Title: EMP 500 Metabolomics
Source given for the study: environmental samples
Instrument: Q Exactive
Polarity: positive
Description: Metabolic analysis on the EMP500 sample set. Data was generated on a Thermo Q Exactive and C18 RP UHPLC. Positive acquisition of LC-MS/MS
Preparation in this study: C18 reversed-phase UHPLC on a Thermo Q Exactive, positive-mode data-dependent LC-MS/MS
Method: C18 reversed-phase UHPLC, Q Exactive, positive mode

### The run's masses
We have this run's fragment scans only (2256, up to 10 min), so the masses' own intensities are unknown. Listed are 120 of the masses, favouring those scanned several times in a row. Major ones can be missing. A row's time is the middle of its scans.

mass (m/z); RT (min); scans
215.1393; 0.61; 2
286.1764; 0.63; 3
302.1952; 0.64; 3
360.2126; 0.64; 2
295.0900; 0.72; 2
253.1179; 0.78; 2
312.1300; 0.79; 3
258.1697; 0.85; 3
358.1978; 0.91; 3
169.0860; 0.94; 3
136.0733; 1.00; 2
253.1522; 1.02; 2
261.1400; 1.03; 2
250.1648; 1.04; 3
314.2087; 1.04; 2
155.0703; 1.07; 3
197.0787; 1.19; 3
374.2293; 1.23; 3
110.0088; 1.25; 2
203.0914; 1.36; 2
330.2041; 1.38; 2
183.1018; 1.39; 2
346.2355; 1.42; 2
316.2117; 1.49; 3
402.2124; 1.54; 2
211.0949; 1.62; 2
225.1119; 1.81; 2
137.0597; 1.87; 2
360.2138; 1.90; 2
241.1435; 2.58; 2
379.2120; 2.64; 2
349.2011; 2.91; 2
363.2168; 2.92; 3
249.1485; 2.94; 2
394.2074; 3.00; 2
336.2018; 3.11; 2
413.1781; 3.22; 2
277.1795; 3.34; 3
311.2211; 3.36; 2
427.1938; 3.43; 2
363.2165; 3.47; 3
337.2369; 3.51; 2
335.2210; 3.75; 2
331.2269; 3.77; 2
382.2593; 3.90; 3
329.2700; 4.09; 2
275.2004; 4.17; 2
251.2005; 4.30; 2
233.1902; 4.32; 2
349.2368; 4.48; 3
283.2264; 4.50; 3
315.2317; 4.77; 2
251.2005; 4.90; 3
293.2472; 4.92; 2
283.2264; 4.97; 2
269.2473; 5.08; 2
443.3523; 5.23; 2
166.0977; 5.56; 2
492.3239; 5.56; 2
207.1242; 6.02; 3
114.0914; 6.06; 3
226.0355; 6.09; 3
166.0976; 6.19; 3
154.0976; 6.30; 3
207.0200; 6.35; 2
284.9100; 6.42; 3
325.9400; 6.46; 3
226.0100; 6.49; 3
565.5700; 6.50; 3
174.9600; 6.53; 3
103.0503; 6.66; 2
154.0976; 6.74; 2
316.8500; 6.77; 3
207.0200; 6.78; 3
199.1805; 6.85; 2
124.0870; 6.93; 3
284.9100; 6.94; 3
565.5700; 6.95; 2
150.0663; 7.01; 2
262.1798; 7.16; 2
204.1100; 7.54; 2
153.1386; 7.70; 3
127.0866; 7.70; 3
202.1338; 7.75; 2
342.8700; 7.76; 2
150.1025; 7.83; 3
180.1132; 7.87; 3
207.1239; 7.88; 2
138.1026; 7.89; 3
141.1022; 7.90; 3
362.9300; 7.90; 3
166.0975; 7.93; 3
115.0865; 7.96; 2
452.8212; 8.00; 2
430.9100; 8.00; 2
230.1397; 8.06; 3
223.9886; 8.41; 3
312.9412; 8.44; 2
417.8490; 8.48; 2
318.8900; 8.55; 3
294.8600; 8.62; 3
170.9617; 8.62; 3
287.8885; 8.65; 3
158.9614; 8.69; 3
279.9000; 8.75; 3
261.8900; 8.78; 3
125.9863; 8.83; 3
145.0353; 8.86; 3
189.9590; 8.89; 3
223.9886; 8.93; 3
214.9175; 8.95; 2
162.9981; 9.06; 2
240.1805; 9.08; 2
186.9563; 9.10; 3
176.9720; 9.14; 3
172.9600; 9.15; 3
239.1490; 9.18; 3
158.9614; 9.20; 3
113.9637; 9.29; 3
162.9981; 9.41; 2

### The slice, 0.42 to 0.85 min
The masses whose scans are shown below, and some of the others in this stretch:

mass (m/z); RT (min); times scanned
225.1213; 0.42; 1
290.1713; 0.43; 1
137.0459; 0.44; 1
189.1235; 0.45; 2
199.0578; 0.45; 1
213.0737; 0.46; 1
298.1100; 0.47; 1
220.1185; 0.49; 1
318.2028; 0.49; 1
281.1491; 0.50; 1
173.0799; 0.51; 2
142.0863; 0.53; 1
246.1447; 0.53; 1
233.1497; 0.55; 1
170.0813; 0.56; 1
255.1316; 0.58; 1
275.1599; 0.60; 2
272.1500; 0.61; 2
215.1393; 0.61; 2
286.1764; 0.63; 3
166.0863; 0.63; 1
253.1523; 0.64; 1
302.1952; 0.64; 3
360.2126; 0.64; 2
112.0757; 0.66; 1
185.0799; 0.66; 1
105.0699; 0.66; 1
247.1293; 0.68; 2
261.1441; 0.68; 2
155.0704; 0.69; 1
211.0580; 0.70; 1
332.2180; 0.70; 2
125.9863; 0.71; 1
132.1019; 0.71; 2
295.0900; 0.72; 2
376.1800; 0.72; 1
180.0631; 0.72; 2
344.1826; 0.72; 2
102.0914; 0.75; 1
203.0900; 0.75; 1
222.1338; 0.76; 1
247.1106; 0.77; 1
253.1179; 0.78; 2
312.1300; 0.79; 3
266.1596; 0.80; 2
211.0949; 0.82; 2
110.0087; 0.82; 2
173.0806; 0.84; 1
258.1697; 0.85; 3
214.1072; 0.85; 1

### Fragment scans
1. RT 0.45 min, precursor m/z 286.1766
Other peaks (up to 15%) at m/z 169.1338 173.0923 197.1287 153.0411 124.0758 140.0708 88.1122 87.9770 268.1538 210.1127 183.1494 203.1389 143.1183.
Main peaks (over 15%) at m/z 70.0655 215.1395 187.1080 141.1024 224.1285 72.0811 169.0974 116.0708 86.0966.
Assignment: Ion C13H24N3O4+, likely [M+H]+ of C13H23N3O4; structure open.
Assigned peaks:
  m/z 70.0655 C4H8N+
  m/z 72.0811 C4H10N+
  m/z 86.0966 C5H12N+
  m/z 88.1122 C5H14N+ (loss of C8H10N2O4)
  m/z 116.0708 C5H10NO2+ (loss of C8H14N2O2)
  m/z 124.0758 C7H10NO+ (loss of C6H14N2O3)
  m/z 140.0708 C7H10NO2+ (loss of C6H14N2O2)
  m/z 141.1024 C7H13N2O+ (loss of C6H11NO3)
  m/z 169.0974 C8H13N2O2+ (loss of C5H11NO2)
  m/z 169.1338 C9H17N2O+ (loss of C4H7NO3)
  m/z 173.0923 C7H13N2O3+ (loss of C6H11NO)
  m/z 187.1080 C8H15N2O3+ (loss of C5H9NO)
  m/z 197.1287 C10H17N2O2+ (loss of C3H7NO2)
  m/z 210.1127 C11H16NO3+ (loss of C2H8N2O)
  m/z 215.1395 C10H19N2O3+ (loss of C3H5NO)
  m/z 224.1285 C12H18NO3+ (loss of CH6N2O)

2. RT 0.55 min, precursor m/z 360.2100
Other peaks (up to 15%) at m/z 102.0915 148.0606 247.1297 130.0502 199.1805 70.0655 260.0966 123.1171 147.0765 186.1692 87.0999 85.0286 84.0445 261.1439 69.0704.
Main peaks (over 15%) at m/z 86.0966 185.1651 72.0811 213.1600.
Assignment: Ion C16H30N3O6+, likely [M+H]+ of C16H29N3O6; structure open.
Assigned peaks:
  m/z 70.0655 C4H8N+
  m/z 72.0811 C4H10N+
  m/z 86.0966 C5H12N+
  m/z 102.0915 C5H12NO+
  m/z 130.0502 C5H8NO3+
  m/z 148.0606 C5H10NO4+
  m/z 185.1651 C10H21N2O+ (loss of C6H9NO5)
  m/z 199.1805 C11H23N2O+ (loss of C5H7NO5)
  m/z 213.1600 C11H21N2O2+ (loss of C5H9NO4)
  m/z 247.1297 C10H19N2O5+ (loss of C6H11NO)

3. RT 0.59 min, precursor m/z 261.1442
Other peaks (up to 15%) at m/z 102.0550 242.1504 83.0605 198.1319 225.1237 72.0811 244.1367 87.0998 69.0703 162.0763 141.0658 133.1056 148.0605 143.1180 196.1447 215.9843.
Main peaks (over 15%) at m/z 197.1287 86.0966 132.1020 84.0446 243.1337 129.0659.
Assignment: Ion C11H21N2O5+, likely [M+H]+ of C11H20N2O5; structure open. Likely class: Carboxylic acids and derivatives.
Assigned peaks:
  m/z 69.0703 C5H9+ (loss of C6H12N2O5)
  m/z 72.0811 C4H10N+ (loss of C7H11NO5)
  m/z 83.0605 C4H7N2+ (loss of C7H14O5)
  m/z 84.0446 C4H6NO+ (loss of C7H15NO4)
  m/z 86.0966 C5H12N+ (loss of C6H9NO5)
  m/z 102.0550 C4H8NO2+ (loss of C7H13NO3)
  m/z 129.0659 C5H9N2O2+ (loss of C6H12O3)
  m/z 132.1020 C6H14NO2+ (loss of C5H7NO3)
  m/z 162.0763 C6H12NO4+ (loss of C5H9NO)
  m/z 197.1287 C10H17N2O2+ (loss of CH2O2 + H2O)
  m/z 225.1237 C11H17N2O3+ (loss of 2 H2O)
  m/z 243.1337 C11H19N2O4+ (loss of H2O)
Chance of each structure for C11H20N2O5 [M+H]+:
  glutamylisoleucine, CCC(C)C(NC(=O)C(N)CCC(=O)O)C(=O)O (0.43)
  Glu-Leu, CC(C)CC(NC(=O)C(N)CCC(=O)O)C(=O)O (0.03)
  gamma-Glu-Ile, CCC(C)C(NC(=O)CCC(N)C(=O)O)C(=O)O (0.03)
  none of these (0.51)

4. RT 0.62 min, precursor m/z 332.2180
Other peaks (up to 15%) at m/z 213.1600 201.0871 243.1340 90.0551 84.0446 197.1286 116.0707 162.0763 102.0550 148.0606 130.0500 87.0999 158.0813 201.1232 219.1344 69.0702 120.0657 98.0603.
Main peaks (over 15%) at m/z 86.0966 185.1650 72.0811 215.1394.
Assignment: Ion C15H30N3O5+, likely [M+H]+ of C15H29N3O5; structure open.
Assigned peaks:
  m/z 72.0811 C4H10N+
  m/z 84.0446 C4H6NO+
  m/z 86.0966 C5H12N+
  m/z 90.0551 C3H8NO2+
  m/z 102.0550 C4H8NO2+
  m/z 116.0707 C5H10NO2+
  m/z 162.0763 C6H12NO4+ (loss of C9H18N2O)
  m/z 185.1650 C10H21N2O+ (loss of C5H9NO4)
  m/z 197.1286 C10H17N2O2+ (loss of C5H13NO3)
  m/z 201.0871 C8H13N2O4+ (loss of C7H17NO)
  m/z 213.1600 C11H21N2O2+ (loss of C4H9NO3)
  m/z 215.1394 C10H19N2O3+ (loss of C5H11NO2)
  m/z 243.1340 C11H19N2O4+ (loss of C4H11NO)
Chance of each structure for C15H29N3O5 [M+H]+:
  Leu-Val-Thr, CC(C)CC(N)C(=O)NC(C(=O)NC(C(=O)O)C(C)O)C(C)C (0.09)
  Val-Leu-Thr, CC(C)CC(NC(=O)C(N)C(C)C)C(=O)NC(C(=O)O)C(C)O (0.05)
  Ile-Val-Thr, CCC(C)C(N)C(=O)NC(C(=O)NC(C(=O)O)C(C)O)C(C)C (0.04)
  none of these (0.82)

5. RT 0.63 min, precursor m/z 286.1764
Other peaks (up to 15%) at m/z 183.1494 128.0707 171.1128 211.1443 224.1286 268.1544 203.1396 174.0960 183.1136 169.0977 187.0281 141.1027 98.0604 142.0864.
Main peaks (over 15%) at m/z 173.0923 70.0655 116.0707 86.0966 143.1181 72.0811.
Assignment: Tentatively Ile-Pro-Gly, CCC(C)C(N)C(=O)N1CCCC1C(=O)NCC(=O)O or a related isomer (C13H23N3O4, [M+H]+). Likely class: Carboxylic acids and derivatives.
Assigned peaks:
  m/z 70.0655 C4H8N+
  m/z 72.0811 C4H10N+
  m/z 86.0966 C5H12N+
  m/z 116.0707 C5H10NO2+ (loss of C8H14N2O2)
  m/z 128.0707 C6H10NO2+ (loss of C7H14N2O2)
  m/z 143.1181 C7H15N2O+ (loss of C6H9NO3)
  m/z 171.1128 C8H15N2O2+ (loss of C5H9NO2)
  m/z 173.0923 C7H13N2O3+ (loss of C6H11NO)
  m/z 183.1494 C10H19N2O+ (loss of C3H5NO3)
  m/z 211.1443 C11H19N2O2+ (loss of C2H5NO2)
  m/z 224.1286 C12H18NO3+ (loss of CH6N2O)

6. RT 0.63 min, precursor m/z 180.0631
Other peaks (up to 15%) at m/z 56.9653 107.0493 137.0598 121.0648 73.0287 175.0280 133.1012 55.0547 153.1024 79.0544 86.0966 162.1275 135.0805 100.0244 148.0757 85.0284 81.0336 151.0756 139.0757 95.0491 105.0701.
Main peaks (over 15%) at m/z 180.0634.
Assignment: Tentative composition C7H11NNaO3+. This ion alone may not settle the call.

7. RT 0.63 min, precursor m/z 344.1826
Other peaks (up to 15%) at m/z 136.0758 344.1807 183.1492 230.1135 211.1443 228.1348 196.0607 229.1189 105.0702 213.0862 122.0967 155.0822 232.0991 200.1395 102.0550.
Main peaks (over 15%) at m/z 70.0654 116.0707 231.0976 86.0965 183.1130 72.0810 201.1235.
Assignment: Ion C15H26N3O6+, likely [M+H]+ of C15H25N3O6; structure open. Likely class: Polypeptides.
Assigned peaks:
  m/z 70.0654 C4H8N+
  m/z 72.0810 C4H10N+
  m/z 86.0965 C5H12N+
  m/z 102.0550 C4H8NO2+
  m/z 105.0702 C8H9+
  m/z 116.0707 C5H10NO2+
  m/z 122.0967 C8H12N+
  m/z 136.0758 C8H10NO+
  m/z 155.0822 C7H11N2O2+ (loss of C8H15NO4)
  m/z 183.1130 C9H15N2O2+ (loss of C6H11NO4)
  m/z 183.1492 C10H19N2O+ (loss of C5H7NO5)
  m/z 196.0607 C9H10NO4+ (loss of C6H16N2O2)
  m/z 200.1395 C9H18N3O2+ (loss of C6H8O4)
  m/z 201.1235 C9H17N2O3+ (loss of C6H9NO3)
  m/z 211.1443 C11H19N2O2+ (loss of C4H7NO4)
  m/z 213.0862 C9H13N2O4+ (loss of C6H13NO2)
  m/z 228.1348 C10H18N3O3+ (loss of C5H8O3)
  m/z 229.1189 C10H17N2O4+ (loss of C5H9NO2)
  m/z 230.1135 C9H16N3O4+ (loss of C6H10O2)
  m/z 231.0976 C9H15N2O5+ (loss of C6H11NO)
  m/z 344.1807 precursor
Chance of each structure for C15H25N3O6 [M+H]+:
  Ile-Asp-Pro, CCC(C)C(N)C(=O)NC(CC(=O)O)C(=O)N1CCCC1C(=O)O (0.49)
  Leu-Asp-Pro, CC(C)CC(N)C(=O)NC(CC(=O)O)C(=O)N1CCCC1C(=O)O (0.11)
  none of these (0.40)

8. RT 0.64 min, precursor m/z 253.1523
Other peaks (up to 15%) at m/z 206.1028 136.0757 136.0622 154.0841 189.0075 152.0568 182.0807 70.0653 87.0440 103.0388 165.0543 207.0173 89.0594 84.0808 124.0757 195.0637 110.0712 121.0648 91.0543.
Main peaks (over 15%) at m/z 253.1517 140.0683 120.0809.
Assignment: Ion C11H22N2NaO3+, likely [M+Na]+ of C11H22N2O3; structure open. This scan alone may not settle the call.
Assigned peaks:
  m/z 70.0653 C4H8N+ (loss of C7H14NNaO3)
  m/z 84.0808 C5H10N+ (loss of C6H12NNaO3)
  m/z 87.0440 C4H7O2+ (loss of C7H15N2NaO)
  m/z 91.0543 C7H7+
  m/z 103.0388 C4H7O3+ (loss of C7H15N2Na)
  m/z 120.0809 C8H10N+
  m/z 121.0648 C8H9O+
  m/z 124.0757 C7H10NO+
  m/z 136.0757 C8H10NO+
  m/z 140.0683 C5H11NNaO2+ (loss of C6H11NO)
  m/z 154.0841 C6H13NNaO2+ (loss of C5H9NO)
  m/z 253.1517 precursor

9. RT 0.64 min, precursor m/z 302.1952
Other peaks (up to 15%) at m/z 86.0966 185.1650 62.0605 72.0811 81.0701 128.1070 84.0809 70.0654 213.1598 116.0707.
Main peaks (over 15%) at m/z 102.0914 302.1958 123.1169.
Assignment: Ion C15H28NO5+, likely [M+H]+ of C15H27NO5; structure open.
Assigned peaks:
  m/z 62.0605 C2H8NO+
  m/z 72.0811 C4H10N+
  m/z 81.0701 C6H9+
  m/z 86.0966 C5H12N+
  m/z 102.0914 C5H12NO+
  m/z 123.1169 C9H15+ (loss of C6H13NO5)
  m/z 302.1958 precursor
Chance of each structure for C15H27NO5 [M+H]+:
  CC1(C)CC(OC(=O)CCC(=O)O)CC(C)(C)N1CCO (0.18)
  CCON1C(C)(C)CC(OC(=O)CCC(=O)O)CC1(C)C (0.05)
  none of these (0.77)

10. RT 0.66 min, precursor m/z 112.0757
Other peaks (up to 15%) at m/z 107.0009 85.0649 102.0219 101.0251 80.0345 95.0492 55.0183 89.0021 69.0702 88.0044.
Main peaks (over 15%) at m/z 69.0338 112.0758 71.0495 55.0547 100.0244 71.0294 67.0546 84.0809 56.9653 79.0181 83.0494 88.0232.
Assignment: Ion formula C6H10NO+; adduct and structure open.
Assigned peaks:
  m/z 55.0183 C3H3O+ (loss of C3H7N)
  m/z 55.0547 C4H7+ (loss of C2H3NO)
  m/z 67.0546 C5H7+ (loss of CH3NO)
  m/z 69.0338 C4H5O+ (loss of C2H5N)
  m/z 69.0702 C5H9+ (loss of HNCO)
  m/z 71.0495 C4H7O+ (loss of C2H3N)
  m/z 83.0494 C5H7O+ (loss of CH3N)
  m/z 84.0809 C5H10N+ (loss of CO)
  m/z 85.0649 C5H9O+ (loss of HCN)
  m/z 95.0492 C6H7O+ (loss of NH3)
  m/z 112.0758 precursor

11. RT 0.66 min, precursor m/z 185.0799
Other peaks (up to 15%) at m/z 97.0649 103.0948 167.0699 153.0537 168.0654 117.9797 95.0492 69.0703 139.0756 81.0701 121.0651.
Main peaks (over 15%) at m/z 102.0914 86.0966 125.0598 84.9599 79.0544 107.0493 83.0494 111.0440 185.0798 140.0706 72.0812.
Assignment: Losses from the precursor: H2O to 167.0699, CH4O to 153.0537, CH2O2 to 139.0756, C2H4O2 to 125.0598. By mass alone: 81.0701 C6H9+, 79.0544 C6H7+, 69.0703 C5H9+.

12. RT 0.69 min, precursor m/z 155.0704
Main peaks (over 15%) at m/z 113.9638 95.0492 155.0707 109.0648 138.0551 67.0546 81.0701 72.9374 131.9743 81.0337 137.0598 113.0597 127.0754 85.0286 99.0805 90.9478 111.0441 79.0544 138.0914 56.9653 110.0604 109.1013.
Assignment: Ion formula C8H11O3+; adduct and structure open.
Assigned peaks:
  m/z 67.0546 C5H7+ (loss of C3H4O3)
  m/z 79.0544 C6H7+ (loss of C2H4O3)
  m/z 81.0337 C5H5O+ (loss of C3H6O2)
  m/z 81.0701 C6H9+ (loss of C2H2O3)
  m/z 85.0286 C4H5O2+ (loss of C4H6O)
  m/z 95.0492 C6H7O+ (loss of C2H4O2)
  m/z 99.0805 C6H11O+ (loss of C2O2)
  m/z 109.0648 C7H9O+ (loss of CH2O2)
  m/z 111.0441 C6H7O2+ (loss of C2H4O)
  m/z 113.0597 C6H9O2+ (loss of C2H2O)
  m/z 127.0754 C7H11O2+ (loss of CO)
  m/z 137.0598 C8H9O2+ (loss of H2O)
  m/z 155.0707 precursor

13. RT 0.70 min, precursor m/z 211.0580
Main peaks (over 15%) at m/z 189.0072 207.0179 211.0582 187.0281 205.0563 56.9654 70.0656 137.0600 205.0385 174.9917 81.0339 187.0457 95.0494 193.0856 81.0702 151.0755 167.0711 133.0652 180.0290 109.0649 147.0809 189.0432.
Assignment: By mass alone: 81.0702 C6H9+.

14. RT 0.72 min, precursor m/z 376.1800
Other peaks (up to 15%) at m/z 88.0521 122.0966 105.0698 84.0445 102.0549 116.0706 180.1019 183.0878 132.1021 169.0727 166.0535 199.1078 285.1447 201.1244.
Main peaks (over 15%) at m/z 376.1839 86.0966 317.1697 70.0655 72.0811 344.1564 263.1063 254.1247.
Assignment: Comes out with scan 4, and the two masses fit one molecule, C15H29N3O5, as [M+H]+ there and [M+2Na-H]+ here. From this scan alone: By mass alone: 122.0966 C8H12N+, 116.0706 C5H10NO2+, 105.0698 C8H9+, 102.0549 C4H8NO2+, 86.0966 C5H12N+, 84.0445 C4H6NO+, 72.0811 C4H10N+, 70.0655 C4H8N+.

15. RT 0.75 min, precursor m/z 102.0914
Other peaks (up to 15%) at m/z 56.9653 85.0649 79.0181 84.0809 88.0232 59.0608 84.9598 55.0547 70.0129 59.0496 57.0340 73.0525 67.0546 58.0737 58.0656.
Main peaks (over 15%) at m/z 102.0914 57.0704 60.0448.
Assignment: Ion formula C5H12NO+; adduct and structure open.
Assigned peaks:
  m/z 55.0547 C4H7+ (loss of CH5NO)
  m/z 57.0704 C4H9+ (loss of CH3NO)
  m/z 60.0448 C2H6NO+ (loss of C3H6)
  m/z 84.0809 C5H10N+ (loss of H2O)
  m/z 85.0649 C5H9O+ (loss of NH3)
  m/z 102.0914 precursor

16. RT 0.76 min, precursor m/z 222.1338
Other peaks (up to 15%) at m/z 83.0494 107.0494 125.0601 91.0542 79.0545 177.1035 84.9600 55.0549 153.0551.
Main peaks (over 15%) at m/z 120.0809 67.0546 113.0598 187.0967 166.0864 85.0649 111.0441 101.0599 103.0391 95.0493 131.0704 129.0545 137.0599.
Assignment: Ion formula C9H20NO5+; adduct and structure open.
Assigned peaks:
  m/z 55.0549 C4H7+ (loss of C5H13NO5)
  m/z 67.0546 C5H7+
  m/z 79.0545 C6H7+
  m/z 83.0494 C5H7O+
  m/z 85.0649 C5H9O+ (loss of C4H11NO4)
  m/z 91.0542 C7H7+
  m/z 95.0493 C6H7O+
  m/z 101.0599 C5H9O2+ (loss of C4H11NO3)
  m/z 103.0391 C4H7O3+ (loss of C5H13NO2)
  m/z 107.0494 C7H7O+
  m/z 111.0441 C6H7O2+
  m/z 113.0598 C6H9O2+
  m/z 125.0601 C7H9O2+
  m/z 129.0545 C6H9O3+
  m/z 131.0704 C6H11O3+ (loss of C3H9NO2)
  m/z 137.0599 C8H9O2+
  m/z 187.0967 C9H15O4+ (loss of H2O + NH3)

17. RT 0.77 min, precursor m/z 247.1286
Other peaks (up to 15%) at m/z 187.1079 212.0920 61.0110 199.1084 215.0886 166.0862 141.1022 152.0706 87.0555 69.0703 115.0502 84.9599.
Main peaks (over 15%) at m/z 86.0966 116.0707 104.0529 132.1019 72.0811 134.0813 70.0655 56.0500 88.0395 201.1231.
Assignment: Tentatively Asp-Ile, CCC(C)C(NC(=O)C(N)CC(=O)O)C(=O)O or a related isomer (C10H18N2O5, [M+H]+). Likely class: Carboxylic acids and derivatives.
Assigned peaks:
  m/z 56.0500 C3H6N+ (loss of C7H13NO5)
  m/z 69.0703 C5H9+ (loss of C5H10N2O5)
  m/z 70.0655 C4H8N+ (loss of C6H11NO5)
  m/z 72.0811 C4H10N+ (loss of C6H9NO5)
  m/z 86.0966 C5H12N+ (loss of C5H7NO5)
  m/z 87.0555 C3H7N2O+ (loss of C7H12O4)
  m/z 88.0395 C3H6NO2+ (loss of C7H13NO3)
  m/z 115.0502 C4H7N2O2+ (loss of C6H12O3)
  m/z 116.0707 C5H10NO2+ (loss of C5H9NO3)
  m/z 132.1019 C6H14NO2+ (loss of C4H5NO3)
  m/z 134.0813 C5H12NO3+ (loss of C5H7NO2)
  m/z 141.1022 C7H13N2O+ (loss of C3H6O4)
  m/z 152.0706 C8H10NO2+
  m/z 166.0862 C9H12NO2+
  m/z 187.1079 C8H15N2O3+ (loss of C2H4O2)
  m/z 199.1084 C9H15N2O3+ (loss of CH4O2)
  m/z 201.1231 C9H17N2O3+ (loss of CH2O2)
  m/z 212.0920 C10H14NO4+ (loss of H2O + NH3)

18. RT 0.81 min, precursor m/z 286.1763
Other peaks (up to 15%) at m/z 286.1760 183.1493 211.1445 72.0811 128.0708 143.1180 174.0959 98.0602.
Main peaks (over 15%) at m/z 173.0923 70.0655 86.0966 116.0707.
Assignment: Tentatively Ile-Pro-Gly, CCC(C)C(N)C(=O)N1CCCC1C(=O)NCC(=O)O or a related isomer (C13H23N3O4, [M+H]+). Likely class: Carboxylic acids and derivatives.
Assigned peaks:
  m/z 70.0655 C4H8N+
  m/z 72.0811 C4H10N+
  m/z 86.0966 C5H12N+
  m/z 116.0707 C5H10NO2+ (loss of C8H14N2O2)
  m/z 128.0708 C6H10NO2+ (loss of C7H14N2O2)
  m/z 143.1180 C7H15N2O+ (loss of C6H9NO3)
  m/z 173.0923 C7H13N2O3+ (loss of C6H11NO)
  m/z 183.1493 C10H19N2O+ (loss of C3H5NO3)
  m/z 211.1445 C11H19N2O2+ (loss of C2H5NO2)
  m/z 286.1760 precursor

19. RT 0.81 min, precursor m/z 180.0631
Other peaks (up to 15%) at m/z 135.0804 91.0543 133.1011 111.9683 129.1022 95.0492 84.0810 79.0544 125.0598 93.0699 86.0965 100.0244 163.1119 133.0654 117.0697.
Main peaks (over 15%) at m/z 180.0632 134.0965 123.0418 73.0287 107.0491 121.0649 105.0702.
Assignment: Tentative composition C7H11NNaO3+. This ion alone may not settle the call.

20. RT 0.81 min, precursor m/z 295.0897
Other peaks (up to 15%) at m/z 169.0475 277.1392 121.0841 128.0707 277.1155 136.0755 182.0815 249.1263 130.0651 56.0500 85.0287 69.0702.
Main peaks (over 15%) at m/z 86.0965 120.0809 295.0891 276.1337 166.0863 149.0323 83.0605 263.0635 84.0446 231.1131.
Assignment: Losses from the precursor: CH4O to 263.0635, C6H10O4 to 149.0323. By mass alone: 130.0651 C9H8N+, 86.0965 C5H12N+, 84.0446 C4H6NO+, 83.0605 C4H7N2+.

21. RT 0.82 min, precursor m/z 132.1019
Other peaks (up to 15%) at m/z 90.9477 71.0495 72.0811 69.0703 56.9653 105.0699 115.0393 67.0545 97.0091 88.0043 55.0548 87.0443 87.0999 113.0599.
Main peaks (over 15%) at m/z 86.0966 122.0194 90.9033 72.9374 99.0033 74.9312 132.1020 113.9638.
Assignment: Ion C6H14NO2+, likely [M+H]+ of C6H13NO2; structure open. Much of the strong signal is not assigned to this ion.

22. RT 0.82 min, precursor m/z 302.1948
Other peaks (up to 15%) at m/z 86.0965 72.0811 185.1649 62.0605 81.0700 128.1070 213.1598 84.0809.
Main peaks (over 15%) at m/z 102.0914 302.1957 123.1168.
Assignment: Ion C15H28NO5+, likely [M+H]+ of C15H27NO5; structure open.
Assigned peaks:
  m/z 62.0605 C2H8NO+
  m/z 72.0811 C4H10N+
  m/z 81.0700 C6H9+
  m/z 86.0965 C5H12N+
  m/z 102.0914 C5H12NO+
  m/z 123.1168 C9H15+ (loss of C6H13NO5)
  m/z 302.1957 precursor
Chance of each structure for C15H27NO5 [M+H]+:
  CC1(C)CC(OC(=O)CCC(=O)O)CC(C)(C)N1CCO (0.18)
  CCON1C(C)(C)CC(OC(=O)CCC(=O)O)CC1(C)C (0.05)
  none of these (0.77)

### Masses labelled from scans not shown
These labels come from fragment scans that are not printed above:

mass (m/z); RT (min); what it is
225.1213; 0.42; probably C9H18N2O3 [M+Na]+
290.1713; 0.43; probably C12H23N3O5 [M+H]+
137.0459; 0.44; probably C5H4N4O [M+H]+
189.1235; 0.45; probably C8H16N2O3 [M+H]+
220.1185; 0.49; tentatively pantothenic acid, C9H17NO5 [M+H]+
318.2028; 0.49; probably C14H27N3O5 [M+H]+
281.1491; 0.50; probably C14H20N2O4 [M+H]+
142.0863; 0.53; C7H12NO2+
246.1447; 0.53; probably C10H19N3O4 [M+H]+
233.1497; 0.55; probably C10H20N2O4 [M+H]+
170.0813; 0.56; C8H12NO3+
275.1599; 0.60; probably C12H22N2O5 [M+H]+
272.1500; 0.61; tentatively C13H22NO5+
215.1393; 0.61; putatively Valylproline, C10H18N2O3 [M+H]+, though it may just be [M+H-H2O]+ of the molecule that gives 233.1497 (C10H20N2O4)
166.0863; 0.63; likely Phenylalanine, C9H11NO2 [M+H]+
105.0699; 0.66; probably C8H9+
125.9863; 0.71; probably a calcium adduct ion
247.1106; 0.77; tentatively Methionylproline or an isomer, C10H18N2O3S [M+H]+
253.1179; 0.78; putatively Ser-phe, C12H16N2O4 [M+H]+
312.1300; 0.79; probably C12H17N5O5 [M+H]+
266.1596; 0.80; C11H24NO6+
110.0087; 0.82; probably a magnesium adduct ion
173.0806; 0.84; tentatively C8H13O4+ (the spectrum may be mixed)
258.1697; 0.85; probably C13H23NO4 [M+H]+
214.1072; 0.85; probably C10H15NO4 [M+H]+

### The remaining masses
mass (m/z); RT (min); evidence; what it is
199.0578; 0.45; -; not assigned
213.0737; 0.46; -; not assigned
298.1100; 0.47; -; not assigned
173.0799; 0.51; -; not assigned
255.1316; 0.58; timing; probably [M+Na]+ of the molecule that gives 233.1497 (C10H20N2O4)
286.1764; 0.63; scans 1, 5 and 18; tentatively Ile-Pro-Gly or an isomer, C13H23N3O4 [M+H]+
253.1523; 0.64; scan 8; probably C11H22N2O3 [M+Na]+
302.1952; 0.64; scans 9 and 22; probably C15H27NO5 [M+H]+
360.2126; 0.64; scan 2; probably C16H29N3O6 [M+H]+
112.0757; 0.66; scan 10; C6H10NO+
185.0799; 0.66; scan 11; not assigned
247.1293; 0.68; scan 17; tentatively Asp-Ile or an isomer, C10H18N2O5 [M+H]+
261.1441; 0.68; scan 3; probably C11H20N2O5 [M+H]+
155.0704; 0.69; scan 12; C8H11O3+
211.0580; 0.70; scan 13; not assigned
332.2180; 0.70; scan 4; probably C15H29N3O5 [M+H]+
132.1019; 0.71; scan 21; probably C6H13NO2 [M+H]+ (the spectrum may be mixed)
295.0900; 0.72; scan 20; not assigned
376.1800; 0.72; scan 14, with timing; probably [M+2Na-H]+ of the molecule that gives 332.2180 (C15H29N3O5)
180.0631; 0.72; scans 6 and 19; tentatively C7H11NNaO3+
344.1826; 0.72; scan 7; probably C15H25N3O6 [M+H]+
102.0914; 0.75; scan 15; C5H12NO+
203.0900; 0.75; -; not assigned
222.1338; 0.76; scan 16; C9H20NO5+
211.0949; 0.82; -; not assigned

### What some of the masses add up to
- At 0.55 min, 2 masses probably come from one molecule, C10H20N2O4: 233.1497 [M+H]+ and 255.1316 [M+Na]+.
- At 0.70 min, 2 masses probably come from one molecule, C15H29N3O5: 332.2180 [M+H]+ and 376.1800 [M+2Na-H]+.